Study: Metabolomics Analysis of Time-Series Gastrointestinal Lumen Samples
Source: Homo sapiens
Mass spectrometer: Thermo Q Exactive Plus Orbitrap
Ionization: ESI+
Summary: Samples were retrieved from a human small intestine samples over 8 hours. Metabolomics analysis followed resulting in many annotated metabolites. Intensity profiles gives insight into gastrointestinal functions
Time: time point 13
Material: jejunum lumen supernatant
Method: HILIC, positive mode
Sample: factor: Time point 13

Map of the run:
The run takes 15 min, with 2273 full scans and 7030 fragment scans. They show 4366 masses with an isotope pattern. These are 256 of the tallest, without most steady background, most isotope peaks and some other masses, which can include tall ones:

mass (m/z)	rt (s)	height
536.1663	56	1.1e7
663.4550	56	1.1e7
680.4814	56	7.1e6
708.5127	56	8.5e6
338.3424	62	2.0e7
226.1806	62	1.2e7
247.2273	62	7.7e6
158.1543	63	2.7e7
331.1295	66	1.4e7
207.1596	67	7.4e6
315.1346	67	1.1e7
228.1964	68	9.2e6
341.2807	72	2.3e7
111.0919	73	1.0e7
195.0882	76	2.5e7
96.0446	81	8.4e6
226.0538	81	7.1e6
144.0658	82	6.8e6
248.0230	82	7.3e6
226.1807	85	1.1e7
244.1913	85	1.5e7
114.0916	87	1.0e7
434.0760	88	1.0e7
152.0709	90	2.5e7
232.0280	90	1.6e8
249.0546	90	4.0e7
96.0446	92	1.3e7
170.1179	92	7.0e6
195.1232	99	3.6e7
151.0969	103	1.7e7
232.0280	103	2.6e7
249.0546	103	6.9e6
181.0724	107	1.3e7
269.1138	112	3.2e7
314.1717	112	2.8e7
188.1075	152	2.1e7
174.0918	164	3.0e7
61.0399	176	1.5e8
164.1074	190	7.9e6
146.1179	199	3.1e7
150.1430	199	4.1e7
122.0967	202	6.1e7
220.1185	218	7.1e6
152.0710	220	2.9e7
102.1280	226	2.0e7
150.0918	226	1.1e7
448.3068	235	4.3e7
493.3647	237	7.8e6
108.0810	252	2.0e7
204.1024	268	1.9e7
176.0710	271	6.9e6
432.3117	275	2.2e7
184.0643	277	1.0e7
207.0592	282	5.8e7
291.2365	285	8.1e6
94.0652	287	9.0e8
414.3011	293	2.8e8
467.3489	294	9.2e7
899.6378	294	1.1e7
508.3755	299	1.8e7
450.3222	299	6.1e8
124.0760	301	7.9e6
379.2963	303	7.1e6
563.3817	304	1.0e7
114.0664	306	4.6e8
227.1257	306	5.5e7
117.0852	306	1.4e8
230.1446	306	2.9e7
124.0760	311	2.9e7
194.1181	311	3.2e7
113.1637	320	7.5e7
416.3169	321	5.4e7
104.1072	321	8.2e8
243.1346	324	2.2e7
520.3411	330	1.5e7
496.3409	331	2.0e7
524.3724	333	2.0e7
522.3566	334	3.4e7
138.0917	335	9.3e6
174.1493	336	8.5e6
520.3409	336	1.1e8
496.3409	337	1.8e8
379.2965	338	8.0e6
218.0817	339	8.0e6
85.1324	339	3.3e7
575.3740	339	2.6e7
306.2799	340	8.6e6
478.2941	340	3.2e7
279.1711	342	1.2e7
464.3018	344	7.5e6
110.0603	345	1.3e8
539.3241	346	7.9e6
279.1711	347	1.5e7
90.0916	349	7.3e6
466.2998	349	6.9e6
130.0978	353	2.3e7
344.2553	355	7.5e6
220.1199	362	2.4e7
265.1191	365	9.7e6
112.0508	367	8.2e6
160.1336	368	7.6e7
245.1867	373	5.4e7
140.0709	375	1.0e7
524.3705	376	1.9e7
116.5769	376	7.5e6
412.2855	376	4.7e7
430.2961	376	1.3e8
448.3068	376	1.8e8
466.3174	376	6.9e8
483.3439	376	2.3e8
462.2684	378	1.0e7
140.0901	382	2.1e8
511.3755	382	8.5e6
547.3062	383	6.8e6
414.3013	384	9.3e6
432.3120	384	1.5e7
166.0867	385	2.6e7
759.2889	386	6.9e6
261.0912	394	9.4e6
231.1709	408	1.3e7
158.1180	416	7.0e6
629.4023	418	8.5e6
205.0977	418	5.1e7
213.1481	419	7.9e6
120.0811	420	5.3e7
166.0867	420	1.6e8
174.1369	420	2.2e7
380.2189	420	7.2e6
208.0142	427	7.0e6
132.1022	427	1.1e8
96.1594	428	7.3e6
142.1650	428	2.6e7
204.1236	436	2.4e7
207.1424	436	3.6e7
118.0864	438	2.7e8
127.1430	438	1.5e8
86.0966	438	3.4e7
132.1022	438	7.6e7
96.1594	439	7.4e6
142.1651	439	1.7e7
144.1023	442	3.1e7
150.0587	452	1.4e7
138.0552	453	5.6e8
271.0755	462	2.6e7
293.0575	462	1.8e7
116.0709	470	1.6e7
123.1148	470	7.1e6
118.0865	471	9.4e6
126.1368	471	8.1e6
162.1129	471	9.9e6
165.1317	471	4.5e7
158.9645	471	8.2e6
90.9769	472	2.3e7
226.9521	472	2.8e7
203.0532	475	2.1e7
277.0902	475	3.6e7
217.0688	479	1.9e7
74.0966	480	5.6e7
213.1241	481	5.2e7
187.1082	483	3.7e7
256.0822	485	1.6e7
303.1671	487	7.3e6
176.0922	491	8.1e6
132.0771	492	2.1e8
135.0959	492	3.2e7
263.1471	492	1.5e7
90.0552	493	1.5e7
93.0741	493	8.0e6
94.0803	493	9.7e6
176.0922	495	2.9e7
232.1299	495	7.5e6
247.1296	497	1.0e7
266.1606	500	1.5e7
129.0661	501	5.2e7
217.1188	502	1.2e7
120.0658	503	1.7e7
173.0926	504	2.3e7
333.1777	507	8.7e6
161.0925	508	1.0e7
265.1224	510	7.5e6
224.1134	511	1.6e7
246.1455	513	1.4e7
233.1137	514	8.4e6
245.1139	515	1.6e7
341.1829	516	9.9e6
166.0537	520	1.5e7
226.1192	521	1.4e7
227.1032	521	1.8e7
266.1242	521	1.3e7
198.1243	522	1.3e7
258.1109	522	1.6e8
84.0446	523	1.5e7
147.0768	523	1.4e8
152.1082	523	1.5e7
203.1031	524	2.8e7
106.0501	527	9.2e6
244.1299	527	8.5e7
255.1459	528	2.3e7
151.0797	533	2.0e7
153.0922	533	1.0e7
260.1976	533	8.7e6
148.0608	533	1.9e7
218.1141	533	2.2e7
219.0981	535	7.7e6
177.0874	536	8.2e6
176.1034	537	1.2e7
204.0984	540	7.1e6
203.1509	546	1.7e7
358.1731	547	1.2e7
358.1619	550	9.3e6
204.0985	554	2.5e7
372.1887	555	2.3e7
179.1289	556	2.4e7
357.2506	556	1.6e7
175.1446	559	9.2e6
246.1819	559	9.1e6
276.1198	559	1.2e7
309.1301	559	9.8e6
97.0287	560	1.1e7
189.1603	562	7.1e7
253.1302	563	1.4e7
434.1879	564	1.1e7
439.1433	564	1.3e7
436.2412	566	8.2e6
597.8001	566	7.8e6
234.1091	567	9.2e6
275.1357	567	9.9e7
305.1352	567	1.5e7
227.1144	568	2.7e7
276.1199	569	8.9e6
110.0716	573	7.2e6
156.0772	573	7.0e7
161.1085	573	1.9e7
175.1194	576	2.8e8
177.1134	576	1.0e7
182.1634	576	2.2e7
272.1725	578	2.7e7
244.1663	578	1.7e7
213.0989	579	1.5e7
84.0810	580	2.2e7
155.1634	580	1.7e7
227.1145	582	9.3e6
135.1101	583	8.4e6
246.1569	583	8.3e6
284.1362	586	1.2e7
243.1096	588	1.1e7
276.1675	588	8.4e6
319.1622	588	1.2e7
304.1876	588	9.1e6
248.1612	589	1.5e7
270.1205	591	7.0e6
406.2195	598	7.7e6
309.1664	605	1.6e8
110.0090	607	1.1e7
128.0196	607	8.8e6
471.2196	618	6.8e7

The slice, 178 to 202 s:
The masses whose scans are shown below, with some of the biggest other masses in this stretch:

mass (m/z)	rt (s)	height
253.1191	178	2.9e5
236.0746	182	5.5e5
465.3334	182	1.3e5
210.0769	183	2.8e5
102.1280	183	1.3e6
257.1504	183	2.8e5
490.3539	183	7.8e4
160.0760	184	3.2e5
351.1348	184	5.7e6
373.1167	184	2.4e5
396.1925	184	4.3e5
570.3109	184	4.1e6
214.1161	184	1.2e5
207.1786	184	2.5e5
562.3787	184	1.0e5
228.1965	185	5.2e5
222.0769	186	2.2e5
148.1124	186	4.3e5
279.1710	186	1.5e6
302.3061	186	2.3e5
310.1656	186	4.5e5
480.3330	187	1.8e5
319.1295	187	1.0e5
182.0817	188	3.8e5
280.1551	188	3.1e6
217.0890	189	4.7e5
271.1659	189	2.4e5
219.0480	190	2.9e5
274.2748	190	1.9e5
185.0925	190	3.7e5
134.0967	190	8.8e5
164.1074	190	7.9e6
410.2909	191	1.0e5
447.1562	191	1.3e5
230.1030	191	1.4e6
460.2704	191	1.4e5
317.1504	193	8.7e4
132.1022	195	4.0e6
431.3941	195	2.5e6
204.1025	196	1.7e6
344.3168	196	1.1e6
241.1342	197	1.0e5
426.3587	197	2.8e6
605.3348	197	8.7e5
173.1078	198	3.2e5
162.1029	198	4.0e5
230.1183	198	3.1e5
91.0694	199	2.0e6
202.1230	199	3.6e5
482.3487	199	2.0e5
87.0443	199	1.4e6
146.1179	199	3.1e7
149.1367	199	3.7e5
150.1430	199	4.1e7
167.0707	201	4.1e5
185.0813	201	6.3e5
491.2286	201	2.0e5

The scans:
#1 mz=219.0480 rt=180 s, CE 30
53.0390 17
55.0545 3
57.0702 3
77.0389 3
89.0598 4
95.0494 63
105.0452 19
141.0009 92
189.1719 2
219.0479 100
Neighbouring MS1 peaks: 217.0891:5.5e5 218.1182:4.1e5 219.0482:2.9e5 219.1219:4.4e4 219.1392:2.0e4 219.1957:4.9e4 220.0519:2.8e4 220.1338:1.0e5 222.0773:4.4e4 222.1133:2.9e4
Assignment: Likely formula C12H10O2S ([M+H]+, ion C12H11O2S+). Confidence 1.00. Class: Benzene and substituted derivatives.
Possible structures for C12H10O2S [M+H]+ (probability): Diphenylsulfone, O=S(=O)(c1ccccc1)c1ccccc1 (0.45); something else (0.55)
Annotated peaks: 53.0390 C4H5+; 95.0494 C6H7O+; 141.0009 C6H5O2S+; 219.0479 C12H11O2S+ precursor

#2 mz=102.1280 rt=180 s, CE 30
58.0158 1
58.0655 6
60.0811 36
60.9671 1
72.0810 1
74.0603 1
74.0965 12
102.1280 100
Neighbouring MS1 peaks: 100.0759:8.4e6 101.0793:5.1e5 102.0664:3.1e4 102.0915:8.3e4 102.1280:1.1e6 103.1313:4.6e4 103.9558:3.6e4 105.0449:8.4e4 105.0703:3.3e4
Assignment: Composition C6H16N+; not identified further. Confidence 1.00. Class: Organonitrogen compounds.
Annotated peaks: 58.0655 C3H8N+; 60.0811 C3H10N+; 74.0965 C4H12N+; 102.1280 C6H16N+ precursor

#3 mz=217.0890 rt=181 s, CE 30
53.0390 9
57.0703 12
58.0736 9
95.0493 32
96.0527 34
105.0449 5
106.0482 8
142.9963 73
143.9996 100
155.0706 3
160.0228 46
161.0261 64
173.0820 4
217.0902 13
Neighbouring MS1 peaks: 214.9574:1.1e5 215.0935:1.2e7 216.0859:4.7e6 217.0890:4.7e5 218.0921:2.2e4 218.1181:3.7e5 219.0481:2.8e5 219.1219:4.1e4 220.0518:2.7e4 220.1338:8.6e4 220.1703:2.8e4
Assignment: Probably not a sample metabolite as such: magnesium adduct ion, MgC4H16N3O4Na+. Confidence 0.55.

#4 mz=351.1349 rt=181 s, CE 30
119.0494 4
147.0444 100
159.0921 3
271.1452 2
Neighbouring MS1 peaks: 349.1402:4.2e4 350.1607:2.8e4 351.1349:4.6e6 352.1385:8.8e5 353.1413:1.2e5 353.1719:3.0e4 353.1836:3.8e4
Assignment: Likely formula C20H18N2O4 ([M+H]+, ion C20H19N2O4+). Confidence 1.00.
Possible structures for C20H18N2O4 [M+H]+ (probability): O=C(C=Cc1ccc(O)cc1)NC(Cc1c[nH]c2ccccc12)C(=O)O (0.38); something else (0.62)
Annotated peaks: 147.0444 C9H7O2+

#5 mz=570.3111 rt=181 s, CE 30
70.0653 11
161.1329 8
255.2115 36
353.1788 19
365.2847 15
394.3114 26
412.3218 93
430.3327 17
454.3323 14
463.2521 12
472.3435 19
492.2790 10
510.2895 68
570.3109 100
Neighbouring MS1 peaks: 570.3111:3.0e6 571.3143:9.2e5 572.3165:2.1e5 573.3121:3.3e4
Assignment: Likely formula C29H47NO8S ([M+H]+, ion C29H48NO8S+). Confidence 0.96. Class: Steroids and steroid derivatives.
Annotated peaks: 70.0653 C4H8N+; 161.1329 C12H17+; 255.2115 C19H27+; 353.1788 C19H29O4S+; 365.2847 C26H37O+; 394.3114 C27H40NO+; 412.3218 C27H42NO2+; 430.3327 C27H44NO3+; 463.2521 C26H39O5S+; 472.3435 C29H46NO4+; 492.2790 C27H42NO5S+; 510.2895 C27H44NO6S+; 570.3109 C29H48NO8S+ precursor

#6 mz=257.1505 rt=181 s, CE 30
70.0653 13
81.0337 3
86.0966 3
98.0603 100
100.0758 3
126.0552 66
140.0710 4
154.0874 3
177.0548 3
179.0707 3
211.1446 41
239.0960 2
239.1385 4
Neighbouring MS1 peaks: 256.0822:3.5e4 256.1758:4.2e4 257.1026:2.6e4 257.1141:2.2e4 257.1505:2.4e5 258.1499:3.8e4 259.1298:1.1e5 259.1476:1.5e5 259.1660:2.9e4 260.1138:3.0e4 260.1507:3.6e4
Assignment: Likely formula C12H20N2O4 ([M+H]+, ion C12H21N2O4+). Confidence 0.91.
Possible structures for C12H20N2O4 [M+H]+ (probability): CCC(C)C(NC(=O)CN1CCCC1=O)C(=O)O (0.16); CCC(C)C(NC(=O)C1CCCN1C=O)C(=O)O (in silico) (0.12); something else (0.72)
Annotated peaks: 70.0653 C4H8N+; 98.0603 C5H8NO+; 126.0552 C6H8NO2+; 140.0710 C7H10NO2+; 211.1446 C11H19N2O2+

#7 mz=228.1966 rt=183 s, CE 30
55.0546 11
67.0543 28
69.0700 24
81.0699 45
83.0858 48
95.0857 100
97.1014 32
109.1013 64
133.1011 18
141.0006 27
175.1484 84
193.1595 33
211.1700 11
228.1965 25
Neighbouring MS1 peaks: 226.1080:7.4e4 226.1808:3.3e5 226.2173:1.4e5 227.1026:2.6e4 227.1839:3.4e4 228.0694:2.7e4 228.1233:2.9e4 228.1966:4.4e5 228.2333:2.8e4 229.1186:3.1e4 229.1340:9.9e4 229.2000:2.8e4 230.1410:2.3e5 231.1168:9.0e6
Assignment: Composition C13H26NO2+; not identified further. Confidence 1.00. Class: Fatty Acyls.
Annotated peaks: 55.0546 C4H7+; 67.0543 C5H7+; 69.0700 C5H9+; 81.0699 C6H9+; 83.0858 C6H11+; 95.0857 C7H11+; 97.1014 C7H13+; 109.1013 C8H13+; 133.1011 C10H13+; 175.1484 C13H19+; 193.1595 C13H21O+; 211.1700 C13H23O2+; 228.1965 C13H26NO2+ precursor

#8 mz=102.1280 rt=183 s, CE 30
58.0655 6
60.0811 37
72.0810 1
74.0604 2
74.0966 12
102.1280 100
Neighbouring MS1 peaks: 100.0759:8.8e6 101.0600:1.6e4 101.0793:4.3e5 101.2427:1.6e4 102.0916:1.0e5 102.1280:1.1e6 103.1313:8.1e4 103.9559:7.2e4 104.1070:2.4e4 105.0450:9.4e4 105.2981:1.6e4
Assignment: Composition C6H16N+; not identified further. Confidence 1.00. Class: Organonitrogen compounds.
Annotated peaks: 58.0655 C3H8N+; 60.0811 C3H10N+; 74.0966 C4H12N+; 102.1280 C6H16N+ precursor

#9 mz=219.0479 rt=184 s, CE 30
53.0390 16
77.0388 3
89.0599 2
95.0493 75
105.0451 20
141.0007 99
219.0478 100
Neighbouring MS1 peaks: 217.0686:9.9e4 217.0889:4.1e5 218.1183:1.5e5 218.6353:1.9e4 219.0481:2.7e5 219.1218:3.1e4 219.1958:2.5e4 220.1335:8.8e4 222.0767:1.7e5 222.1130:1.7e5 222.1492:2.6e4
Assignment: Likely formula C12H10O2S ([M+H]+, ion C12H11O2S+). Confidence 1.00.
Possible structures for C12H10O2S [M+H]+ (probability): Diphenylsulfone, O=S(=O)(c1ccccc1)c1ccccc1 (0.45); something else (0.55)
Annotated peaks: 53.0390 C4H5+; 95.0493 C6H7O+; 141.0007 C6H5O2S+; 219.0478 C12H11O2S+ precursor

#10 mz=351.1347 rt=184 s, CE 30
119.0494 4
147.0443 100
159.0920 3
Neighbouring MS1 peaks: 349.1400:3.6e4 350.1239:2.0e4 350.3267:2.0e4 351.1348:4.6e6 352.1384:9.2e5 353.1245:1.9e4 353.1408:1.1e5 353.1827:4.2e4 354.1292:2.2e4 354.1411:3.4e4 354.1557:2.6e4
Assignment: Likely formula C20H18N2O4 ([M+H]+, ion C20H19N2O4+). Confidence 1.00.
Possible structures for C20H18N2O4 [M+H]+ (probability): O=C(C=Cc1ccc(O)cc1)NC(Cc1c[nH]c2ccccc12)C(=O)O (0.38); something else (0.62)
Annotated peaks: 147.0443 C9H7O2+

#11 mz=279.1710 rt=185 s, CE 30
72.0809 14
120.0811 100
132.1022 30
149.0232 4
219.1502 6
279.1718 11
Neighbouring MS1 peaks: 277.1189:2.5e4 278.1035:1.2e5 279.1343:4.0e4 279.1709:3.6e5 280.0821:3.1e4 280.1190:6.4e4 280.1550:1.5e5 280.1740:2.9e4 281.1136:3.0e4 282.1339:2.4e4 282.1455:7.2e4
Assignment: Likely formula C15H22N2O3 ([M+H]+, ion C15H23N2O3+). Confidence 0.83. Class: Carboxylic acids and derivatives.
Annotated peaks: 72.0809 C4H10N+; 120.0811 C8H10N+; 132.1022 C6H14NO2+; 149.0232 C8H5O3+; 219.1502 C13H19N2O+; 279.1718 C15H23N2O3+ precursor

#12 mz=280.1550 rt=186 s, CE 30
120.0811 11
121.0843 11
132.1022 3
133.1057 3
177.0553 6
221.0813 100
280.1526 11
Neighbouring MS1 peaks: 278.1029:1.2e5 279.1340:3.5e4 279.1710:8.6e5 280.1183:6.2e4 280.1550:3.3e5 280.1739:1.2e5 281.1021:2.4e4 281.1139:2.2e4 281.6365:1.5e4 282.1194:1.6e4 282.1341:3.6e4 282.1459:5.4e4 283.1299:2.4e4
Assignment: Likely formula C15H22NO4 ([M]+, ion C15H22NO4+). Confidence 0.98. Class: Cinnamic acids and derivatives.
Possible structures for C15H22NO4 [M]+ (probability): Feruloylcholine, COc1cc(C=CC(=O)OCC[N+](C)(C)C)ccc1O (0.46); something else (0.54)
Annotated peaks: 120.0811 C8H10N+; 177.0553 C10H9O3+; 221.0813 C12H13O4+; 280.1526 C15H22NO4+ precursor

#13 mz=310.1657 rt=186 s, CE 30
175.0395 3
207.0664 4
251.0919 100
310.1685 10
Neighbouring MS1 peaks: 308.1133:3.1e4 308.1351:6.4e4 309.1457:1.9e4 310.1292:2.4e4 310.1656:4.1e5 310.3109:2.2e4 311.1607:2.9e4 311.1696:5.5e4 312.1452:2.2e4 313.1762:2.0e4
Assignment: [M]+ of C16H24NO5: Sinapine, COc1cc(C=CC(=O)OCC[N+](C)(C)C)cc(OC)c1O. Confidence 0.94. Class: Cinnamic acids and derivatives.
Possible structures for C16H24NO5 [M]+ (probability): Sinapine, COc1cc(C=CC(=O)OCC[N+](C)(C)C)cc(OC)c1O (0.94); something else (0.06)
Annotated peaks: 251.0919 C13H15O5+ (piece *CCOC(=O)C=Cc1cc(OC)c(O)c(OC)c1); 310.1685 C16H24NO5+ precursor

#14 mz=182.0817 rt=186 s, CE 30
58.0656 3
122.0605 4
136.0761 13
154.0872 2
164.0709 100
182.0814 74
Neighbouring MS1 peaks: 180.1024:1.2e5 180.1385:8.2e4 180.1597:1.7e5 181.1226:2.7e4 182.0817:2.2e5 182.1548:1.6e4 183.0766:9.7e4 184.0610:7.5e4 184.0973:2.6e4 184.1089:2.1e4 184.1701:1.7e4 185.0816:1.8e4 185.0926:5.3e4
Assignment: Composition C9H12NO3+; not identified further. Confidence 1.00.
Annotated peaks: 136.0761 C8H10NO+; 164.0709 C9H10NO2+; 182.0814 C9H12NO3+ precursor

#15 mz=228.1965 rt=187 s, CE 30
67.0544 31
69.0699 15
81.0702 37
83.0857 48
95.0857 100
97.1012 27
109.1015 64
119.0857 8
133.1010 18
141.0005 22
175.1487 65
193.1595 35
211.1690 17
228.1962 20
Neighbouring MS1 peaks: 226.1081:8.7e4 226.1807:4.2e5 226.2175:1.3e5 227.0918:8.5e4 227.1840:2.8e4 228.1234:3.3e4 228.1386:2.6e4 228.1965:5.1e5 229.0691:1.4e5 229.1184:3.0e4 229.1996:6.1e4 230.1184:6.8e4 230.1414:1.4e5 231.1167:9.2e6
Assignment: Composition C13H26NO2+; not identified further. Confidence 1.00. Class: Fatty Acyls.
Annotated peaks: 67.0544 C5H7+; 69.0699 C5H9+; 81.0702 C6H9+; 83.0857 C6H11+; 95.0857 C7H11+; 97.1012 C7H13+; 109.1015 C8H13+; 119.0857 C9H11+; 133.1010 C10H13+; 175.1487 C13H19+; 193.1595 C13H21O+; 211.1690 C13H23O2+; 228.1962 C13H26NO2+ precursor

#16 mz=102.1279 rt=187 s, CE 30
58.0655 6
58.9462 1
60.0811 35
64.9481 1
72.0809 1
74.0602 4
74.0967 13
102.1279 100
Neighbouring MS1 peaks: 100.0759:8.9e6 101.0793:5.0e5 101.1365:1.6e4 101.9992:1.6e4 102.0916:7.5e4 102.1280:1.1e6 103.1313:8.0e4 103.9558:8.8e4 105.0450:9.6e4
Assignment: Composition C6H16N+; not identified further. Confidence 1.00. Class: Organonitrogen compounds.
Annotated peaks: 58.0655 C3H8N+; 60.0811 C3H10N+; 74.0967 C4H12N+; 102.1279 C6H16N+ precursor

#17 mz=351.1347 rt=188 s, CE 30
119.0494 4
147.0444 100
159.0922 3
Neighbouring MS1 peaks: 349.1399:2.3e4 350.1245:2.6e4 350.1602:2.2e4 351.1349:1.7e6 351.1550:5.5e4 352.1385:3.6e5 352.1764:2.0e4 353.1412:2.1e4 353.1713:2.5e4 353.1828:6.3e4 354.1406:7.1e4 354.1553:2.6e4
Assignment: Likely formula C20H18N2O4 ([M+H]+, ion C20H19N2O4+). Confidence 1.00.
Possible structures for C20H18N2O4 [M+H]+ (probability): O=C(C=Cc1ccc(O)cc1)NC(Cc1c[nH]c2ccccc12)C(=O)O (0.38); something else (0.62)
Annotated peaks: 119.0494 C8H7O+; 147.0444 C9H7O2+

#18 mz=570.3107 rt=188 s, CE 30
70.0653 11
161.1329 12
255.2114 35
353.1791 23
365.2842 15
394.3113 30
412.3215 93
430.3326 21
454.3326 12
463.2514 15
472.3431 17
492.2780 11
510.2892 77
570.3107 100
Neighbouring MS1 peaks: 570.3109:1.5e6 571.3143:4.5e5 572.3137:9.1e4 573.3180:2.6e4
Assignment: Likely formula C29H47NO8S ([M+H]+, ion C29H48NO8S+). Confidence 0.96. Class: Steroids and steroid derivatives.
Annotated peaks: 70.0653 C4H8N+; 161.1329 C12H17+; 255.2114 C19H27+; 353.1791 C19H29O4S+; 365.2842 C26H37O+; 394.3113 C27H40NO+; 412.3215 C27H42NO2+; 430.3326 C27H44NO3+; 463.2514 C26H39O5S+; 472.3431 C29H46NO4+; 492.2780 C27H42NO5S+; 510.2892 C27H44NO6S+; 570.3107 C29H48NO8S+ precursor

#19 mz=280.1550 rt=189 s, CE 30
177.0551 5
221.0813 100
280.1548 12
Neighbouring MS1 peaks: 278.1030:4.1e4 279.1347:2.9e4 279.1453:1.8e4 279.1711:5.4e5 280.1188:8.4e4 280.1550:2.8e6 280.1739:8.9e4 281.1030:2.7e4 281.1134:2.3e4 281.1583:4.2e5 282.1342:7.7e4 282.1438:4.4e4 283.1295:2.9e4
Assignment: Composition C15H22NO4+; not identified further. Confidence 0.99. Class: Cinnamic acids and derivatives.
Annotated peaks: 177.0551 C10H9O3+; 221.0813 C12H13O4+; 280.1548 C15H22NO4+ precursor

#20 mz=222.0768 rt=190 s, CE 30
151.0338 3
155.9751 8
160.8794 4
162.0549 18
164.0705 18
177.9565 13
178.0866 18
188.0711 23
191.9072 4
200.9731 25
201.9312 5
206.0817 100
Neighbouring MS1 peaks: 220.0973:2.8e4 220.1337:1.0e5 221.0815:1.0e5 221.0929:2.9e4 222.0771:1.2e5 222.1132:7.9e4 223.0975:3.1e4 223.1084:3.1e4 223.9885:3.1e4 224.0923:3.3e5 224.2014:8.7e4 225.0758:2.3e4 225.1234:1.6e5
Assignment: Ion formula probably C11H12NO4+.

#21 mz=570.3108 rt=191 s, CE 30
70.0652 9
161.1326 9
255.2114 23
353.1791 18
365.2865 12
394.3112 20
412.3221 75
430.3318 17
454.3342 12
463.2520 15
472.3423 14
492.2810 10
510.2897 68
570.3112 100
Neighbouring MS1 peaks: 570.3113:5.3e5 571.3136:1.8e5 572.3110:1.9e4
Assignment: Likely formula C29H47NO8S ([M+H]+, ion C29H48NO8S+). Confidence 0.96. Class: Steroids and steroid derivatives.
Annotated peaks: 70.0652 C4H8N+; 161.1326 C12H17+; 255.2114 C19H27+; 353.1791 C19H29O4S+; 394.3112 C27H40NO+; 412.3221 C27H42NO2+; 430.3318 C27H44NO3+; 463.2520 C26H39O5S+; 472.3423 C29H46NO4+; 510.2897 C27H44NO6S+; 570.3112 C29H48NO8S+ precursor

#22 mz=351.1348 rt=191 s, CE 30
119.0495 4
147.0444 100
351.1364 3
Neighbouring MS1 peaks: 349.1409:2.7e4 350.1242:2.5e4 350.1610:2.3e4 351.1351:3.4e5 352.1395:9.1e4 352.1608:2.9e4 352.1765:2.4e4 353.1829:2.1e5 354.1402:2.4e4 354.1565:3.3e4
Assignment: Likely formula C20H18N2O4 ([M+H]+, ion C20H19N2O4+). Confidence 1.00.
Possible structures for C20H18N2O4 [M+H]+ (probability): O=C(C=Cc1ccc(O)cc1)NC(Cc1c[nH]c2ccccc12)C(=O)O (0.38); something else (0.62)
Annotated peaks: 147.0444 C9H7O2+; 351.1364 C20H19N2O4+ precursor

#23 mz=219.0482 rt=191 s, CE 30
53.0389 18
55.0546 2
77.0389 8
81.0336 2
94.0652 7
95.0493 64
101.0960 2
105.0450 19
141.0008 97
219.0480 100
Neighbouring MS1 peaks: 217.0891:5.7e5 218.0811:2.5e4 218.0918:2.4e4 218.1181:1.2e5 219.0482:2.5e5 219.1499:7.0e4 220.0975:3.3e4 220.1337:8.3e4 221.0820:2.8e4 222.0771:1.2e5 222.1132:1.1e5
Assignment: Likely formula C12H10O2S ([M+H]+, ion C12H11O2S+). Confidence 1.00. Class: Benzene and substituted derivatives.
Possible structures for C12H10O2S [M+H]+ (probability): Diphenylsulfone, O=S(=O)(c1ccccc1)c1ccccc1 (0.45); something else (0.55)
Annotated peaks: 53.0389 C4H5+; 77.0389 C6H5+; 95.0493 C6H7O+; 141.0008 C6H5O2S+; 219.0480 C12H11O2S+ precursor

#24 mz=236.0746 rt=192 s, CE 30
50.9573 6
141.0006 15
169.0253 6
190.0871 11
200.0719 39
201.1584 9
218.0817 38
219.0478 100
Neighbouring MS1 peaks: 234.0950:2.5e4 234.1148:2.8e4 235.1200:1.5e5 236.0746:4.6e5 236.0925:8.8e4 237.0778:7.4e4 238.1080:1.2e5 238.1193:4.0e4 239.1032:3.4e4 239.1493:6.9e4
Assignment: Composition C12H14NO2S+; not identified further. Confidence 0.91.
Annotated peaks: 141.0006 C6H5O2S+; 190.0871 C11H12NO2+; 200.0719 C12H10NO2+; 219.0478 C12H11O2S+

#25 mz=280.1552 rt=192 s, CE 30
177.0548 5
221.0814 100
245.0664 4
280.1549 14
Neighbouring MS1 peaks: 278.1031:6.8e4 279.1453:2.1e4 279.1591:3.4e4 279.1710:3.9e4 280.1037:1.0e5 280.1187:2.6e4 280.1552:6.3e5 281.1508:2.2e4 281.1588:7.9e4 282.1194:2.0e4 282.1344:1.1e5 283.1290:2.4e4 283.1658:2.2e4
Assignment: Composition C15H22NO4+; not identified further. Confidence 0.97.
Annotated peaks: 177.0548 C10H9O3+; 221.0814 C12H13O4+; 280.1549 C15H22NO4+ precursor

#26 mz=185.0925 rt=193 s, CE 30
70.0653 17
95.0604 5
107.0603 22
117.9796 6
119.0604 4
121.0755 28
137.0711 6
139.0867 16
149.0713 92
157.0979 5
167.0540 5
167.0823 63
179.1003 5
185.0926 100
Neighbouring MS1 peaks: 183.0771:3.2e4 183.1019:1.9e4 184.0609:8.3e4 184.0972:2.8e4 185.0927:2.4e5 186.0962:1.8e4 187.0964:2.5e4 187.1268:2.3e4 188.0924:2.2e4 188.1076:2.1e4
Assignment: Likely formula C8H12N2O3 ([M+H]+, ion C8H13N2O3+). Confidence 0.95. Class: Diazines.
Possible structures for C8H12N2O3 [M+H]+ (probability): 4-pyrazin-2-ylbutane-1,2,3-triol, OCC(O)C(O)Cc1cnccn1 (0.19); 3-[3-(hydroxymethyl)pyrazin-2-yl]propane-1,2-diol, OCc1nccnc1CC(O)CO (0.18); something else (0.63)
Annotated peaks: 70.0653 C4H8N+; 95.0604 C5H7N2+; 107.0603 C6H7N2+; 119.0604 C7H7N2+; 121.0755 C7H9N2+; 137.0711 C7H9N2O+; 139.0867 C7H11N2O+; 149.0713 C8H9N2O+; 157.0979 C7H13N2O2+; 167.0823 C8H11N2O2+; 185.0926 C8H13N2O3+ precursor

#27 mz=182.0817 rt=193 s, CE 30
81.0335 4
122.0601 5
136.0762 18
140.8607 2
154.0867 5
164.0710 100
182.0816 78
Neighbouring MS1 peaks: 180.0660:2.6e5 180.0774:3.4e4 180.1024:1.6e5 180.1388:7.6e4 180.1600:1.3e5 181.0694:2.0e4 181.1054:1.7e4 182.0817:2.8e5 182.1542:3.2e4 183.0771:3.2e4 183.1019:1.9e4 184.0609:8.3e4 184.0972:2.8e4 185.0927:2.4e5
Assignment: Composition C9H12NO3+; not identified further. Confidence 1.00.
Annotated peaks: 122.0601 C7H8NO+; 136.0762 C8H10NO+; 154.0867 C8H12NO2+; 164.0710 C9H10NO2+; 182.0816 C9H12NO3+ precursor

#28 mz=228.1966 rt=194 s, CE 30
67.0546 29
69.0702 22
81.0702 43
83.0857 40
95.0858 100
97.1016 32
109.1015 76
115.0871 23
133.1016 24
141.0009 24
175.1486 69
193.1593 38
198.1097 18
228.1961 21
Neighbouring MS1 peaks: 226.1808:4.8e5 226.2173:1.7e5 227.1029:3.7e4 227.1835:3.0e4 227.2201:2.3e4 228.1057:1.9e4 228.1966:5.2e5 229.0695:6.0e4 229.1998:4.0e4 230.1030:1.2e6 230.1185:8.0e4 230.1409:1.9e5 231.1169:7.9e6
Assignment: Composition C13H26NO2+; not identified further. Confidence 1.00. Class: Fatty Acyls.
Annotated peaks: 67.0546 C5H7+; 69.0702 C5H9+; 81.0702 C6H9+; 83.0857 C6H11+; 95.0858 C7H11+; 97.1016 C7H13+; 109.1015 C8H13+; 133.1016 C10H13+; 175.1486 C13H19+; 193.1593 C13H21O+; 228.1961 C13H26NO2+ precursor

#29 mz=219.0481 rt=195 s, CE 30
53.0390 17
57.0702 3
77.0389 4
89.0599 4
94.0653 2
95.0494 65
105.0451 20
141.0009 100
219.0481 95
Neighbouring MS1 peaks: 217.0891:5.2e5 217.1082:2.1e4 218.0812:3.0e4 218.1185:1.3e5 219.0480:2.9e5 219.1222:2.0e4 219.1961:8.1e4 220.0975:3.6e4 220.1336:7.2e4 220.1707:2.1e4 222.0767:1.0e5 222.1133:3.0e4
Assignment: Likely formula C12H10O2S ([M+H]+, ion C12H11O2S+). Confidence 1.00. Class: Benzene and substituted derivatives.
Possible structures for C12H10O2S [M+H]+ (probability): Diphenylsulfone, O=S(=O)(c1ccccc1)c1ccccc1 (0.45); something else (0.55)
Annotated peaks: 53.0390 C4H5+; 95.0494 C6H7O+; 141.0009 C6H5O2S+; 219.0481 C12H11O2S+ precursor

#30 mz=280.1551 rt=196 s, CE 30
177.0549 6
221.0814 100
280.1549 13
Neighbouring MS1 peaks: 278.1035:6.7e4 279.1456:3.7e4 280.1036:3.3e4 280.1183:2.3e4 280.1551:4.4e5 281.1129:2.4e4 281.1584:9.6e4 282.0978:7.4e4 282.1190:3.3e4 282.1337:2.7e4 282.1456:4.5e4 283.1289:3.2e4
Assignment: Composition C15H22NO4+; not identified further. Confidence 0.97.
Annotated peaks: 177.0549 C10H9O3+; 221.0814 C12H13O4+; 280.1549 C15H22NO4+ precursor

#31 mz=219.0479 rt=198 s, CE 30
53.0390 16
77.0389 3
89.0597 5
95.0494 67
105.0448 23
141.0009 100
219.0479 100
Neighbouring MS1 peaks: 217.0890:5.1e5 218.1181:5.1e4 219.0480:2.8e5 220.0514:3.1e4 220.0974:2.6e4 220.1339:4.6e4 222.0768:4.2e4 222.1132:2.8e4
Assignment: Composition C12H11O2S+; not identified further. Confidence 1.00. Class: Benzene and substituted derivatives.
Annotated peaks: 53.0390 C4H5+; 95.0494 C6H7O+; 141.0009 C6H5O2S+; 219.0479 C12H11O2S+ precursor

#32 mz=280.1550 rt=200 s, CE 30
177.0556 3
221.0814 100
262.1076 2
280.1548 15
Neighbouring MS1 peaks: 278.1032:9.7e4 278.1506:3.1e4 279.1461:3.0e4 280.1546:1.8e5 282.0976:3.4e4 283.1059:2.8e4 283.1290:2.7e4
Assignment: Likely formula C15H22NO4 ([M]+, ion C15H22NO4+). Confidence 0.97. Class: Cinnamic acids and derivatives.
Possible structures for C15H22NO4 [M]+ (probability): Feruloylcholine, COc1cc(C=CC(=O)OCC[N+](C)(C)C)ccc1O (0.46); something else (0.54)
Annotated peaks: 221.0814 C12H13O4+; 280.1548 C15H22NO4+ precursor

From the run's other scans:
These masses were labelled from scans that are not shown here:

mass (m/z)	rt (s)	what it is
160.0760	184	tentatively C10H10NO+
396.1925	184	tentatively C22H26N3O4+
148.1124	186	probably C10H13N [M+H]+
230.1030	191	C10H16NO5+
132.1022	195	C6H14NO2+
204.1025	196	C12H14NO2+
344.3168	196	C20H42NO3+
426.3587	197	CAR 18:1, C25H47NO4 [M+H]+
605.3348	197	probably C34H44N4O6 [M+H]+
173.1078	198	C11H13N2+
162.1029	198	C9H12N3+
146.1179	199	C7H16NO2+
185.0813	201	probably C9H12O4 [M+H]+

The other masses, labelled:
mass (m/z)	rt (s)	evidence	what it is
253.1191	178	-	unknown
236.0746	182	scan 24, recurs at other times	C12H14NO2S+ (perhaps background, or a peak's tail)
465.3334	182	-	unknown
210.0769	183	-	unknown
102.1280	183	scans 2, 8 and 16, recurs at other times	C6H16N+ (perhaps background, or a peak's tail)
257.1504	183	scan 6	probably C12H20N2O4 [M+H]+
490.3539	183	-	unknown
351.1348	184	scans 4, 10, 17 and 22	probably C20H18N2O4 [M+H]+
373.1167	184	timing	probably [M+Na]+ of the molecule that gives 351.1348 (C20H18N2O4)
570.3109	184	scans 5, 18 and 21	probably C29H47NO8S [M+H]+
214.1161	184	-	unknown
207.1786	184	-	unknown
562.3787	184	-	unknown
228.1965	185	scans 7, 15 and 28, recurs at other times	C13H26NO2+ (perhaps background, or a peak's tail)
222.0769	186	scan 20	tentatively C11H12NO4+
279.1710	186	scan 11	probably C15H22N2O3 [M+H]+
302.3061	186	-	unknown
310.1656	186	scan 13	Sinapine, C16H24NO5 [M]+
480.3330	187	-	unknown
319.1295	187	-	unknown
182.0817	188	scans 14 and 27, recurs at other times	C9H12NO3+ (perhaps background, or a peak's tail)
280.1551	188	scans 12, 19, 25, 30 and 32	probably C15H22NO4 [M]+
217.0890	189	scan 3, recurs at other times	probably a magnesium adduct ion (perhaps background, or a peak's tail)
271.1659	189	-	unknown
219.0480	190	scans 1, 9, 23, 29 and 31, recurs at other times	probably C12H10O2S [M+H]+ (perhaps background, or a peak's tail)
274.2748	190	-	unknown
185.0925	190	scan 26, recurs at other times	probably C8H12N2O3 [M+H]+ (perhaps background, or a peak's tail)
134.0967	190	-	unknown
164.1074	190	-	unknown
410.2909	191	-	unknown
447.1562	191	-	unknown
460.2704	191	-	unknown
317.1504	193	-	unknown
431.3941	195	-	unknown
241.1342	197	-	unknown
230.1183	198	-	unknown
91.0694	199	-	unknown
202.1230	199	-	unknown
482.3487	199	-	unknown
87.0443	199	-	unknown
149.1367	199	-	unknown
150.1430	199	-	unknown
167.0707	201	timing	probably [M+H-H2O]+ of the molecule that gives 185.0813 (C9H12O4)
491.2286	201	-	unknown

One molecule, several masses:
- At 184 s, 2 masses probably come from one molecule, C20H18N2O4: 351.1348 [M+H]+ and 373.1167 [M+Na]+.
- At 201 s, 2 masses probably come from one molecule, C9H12O4: 185.0813 [M+H]+ and 167.0707 [M+H-H2O]+.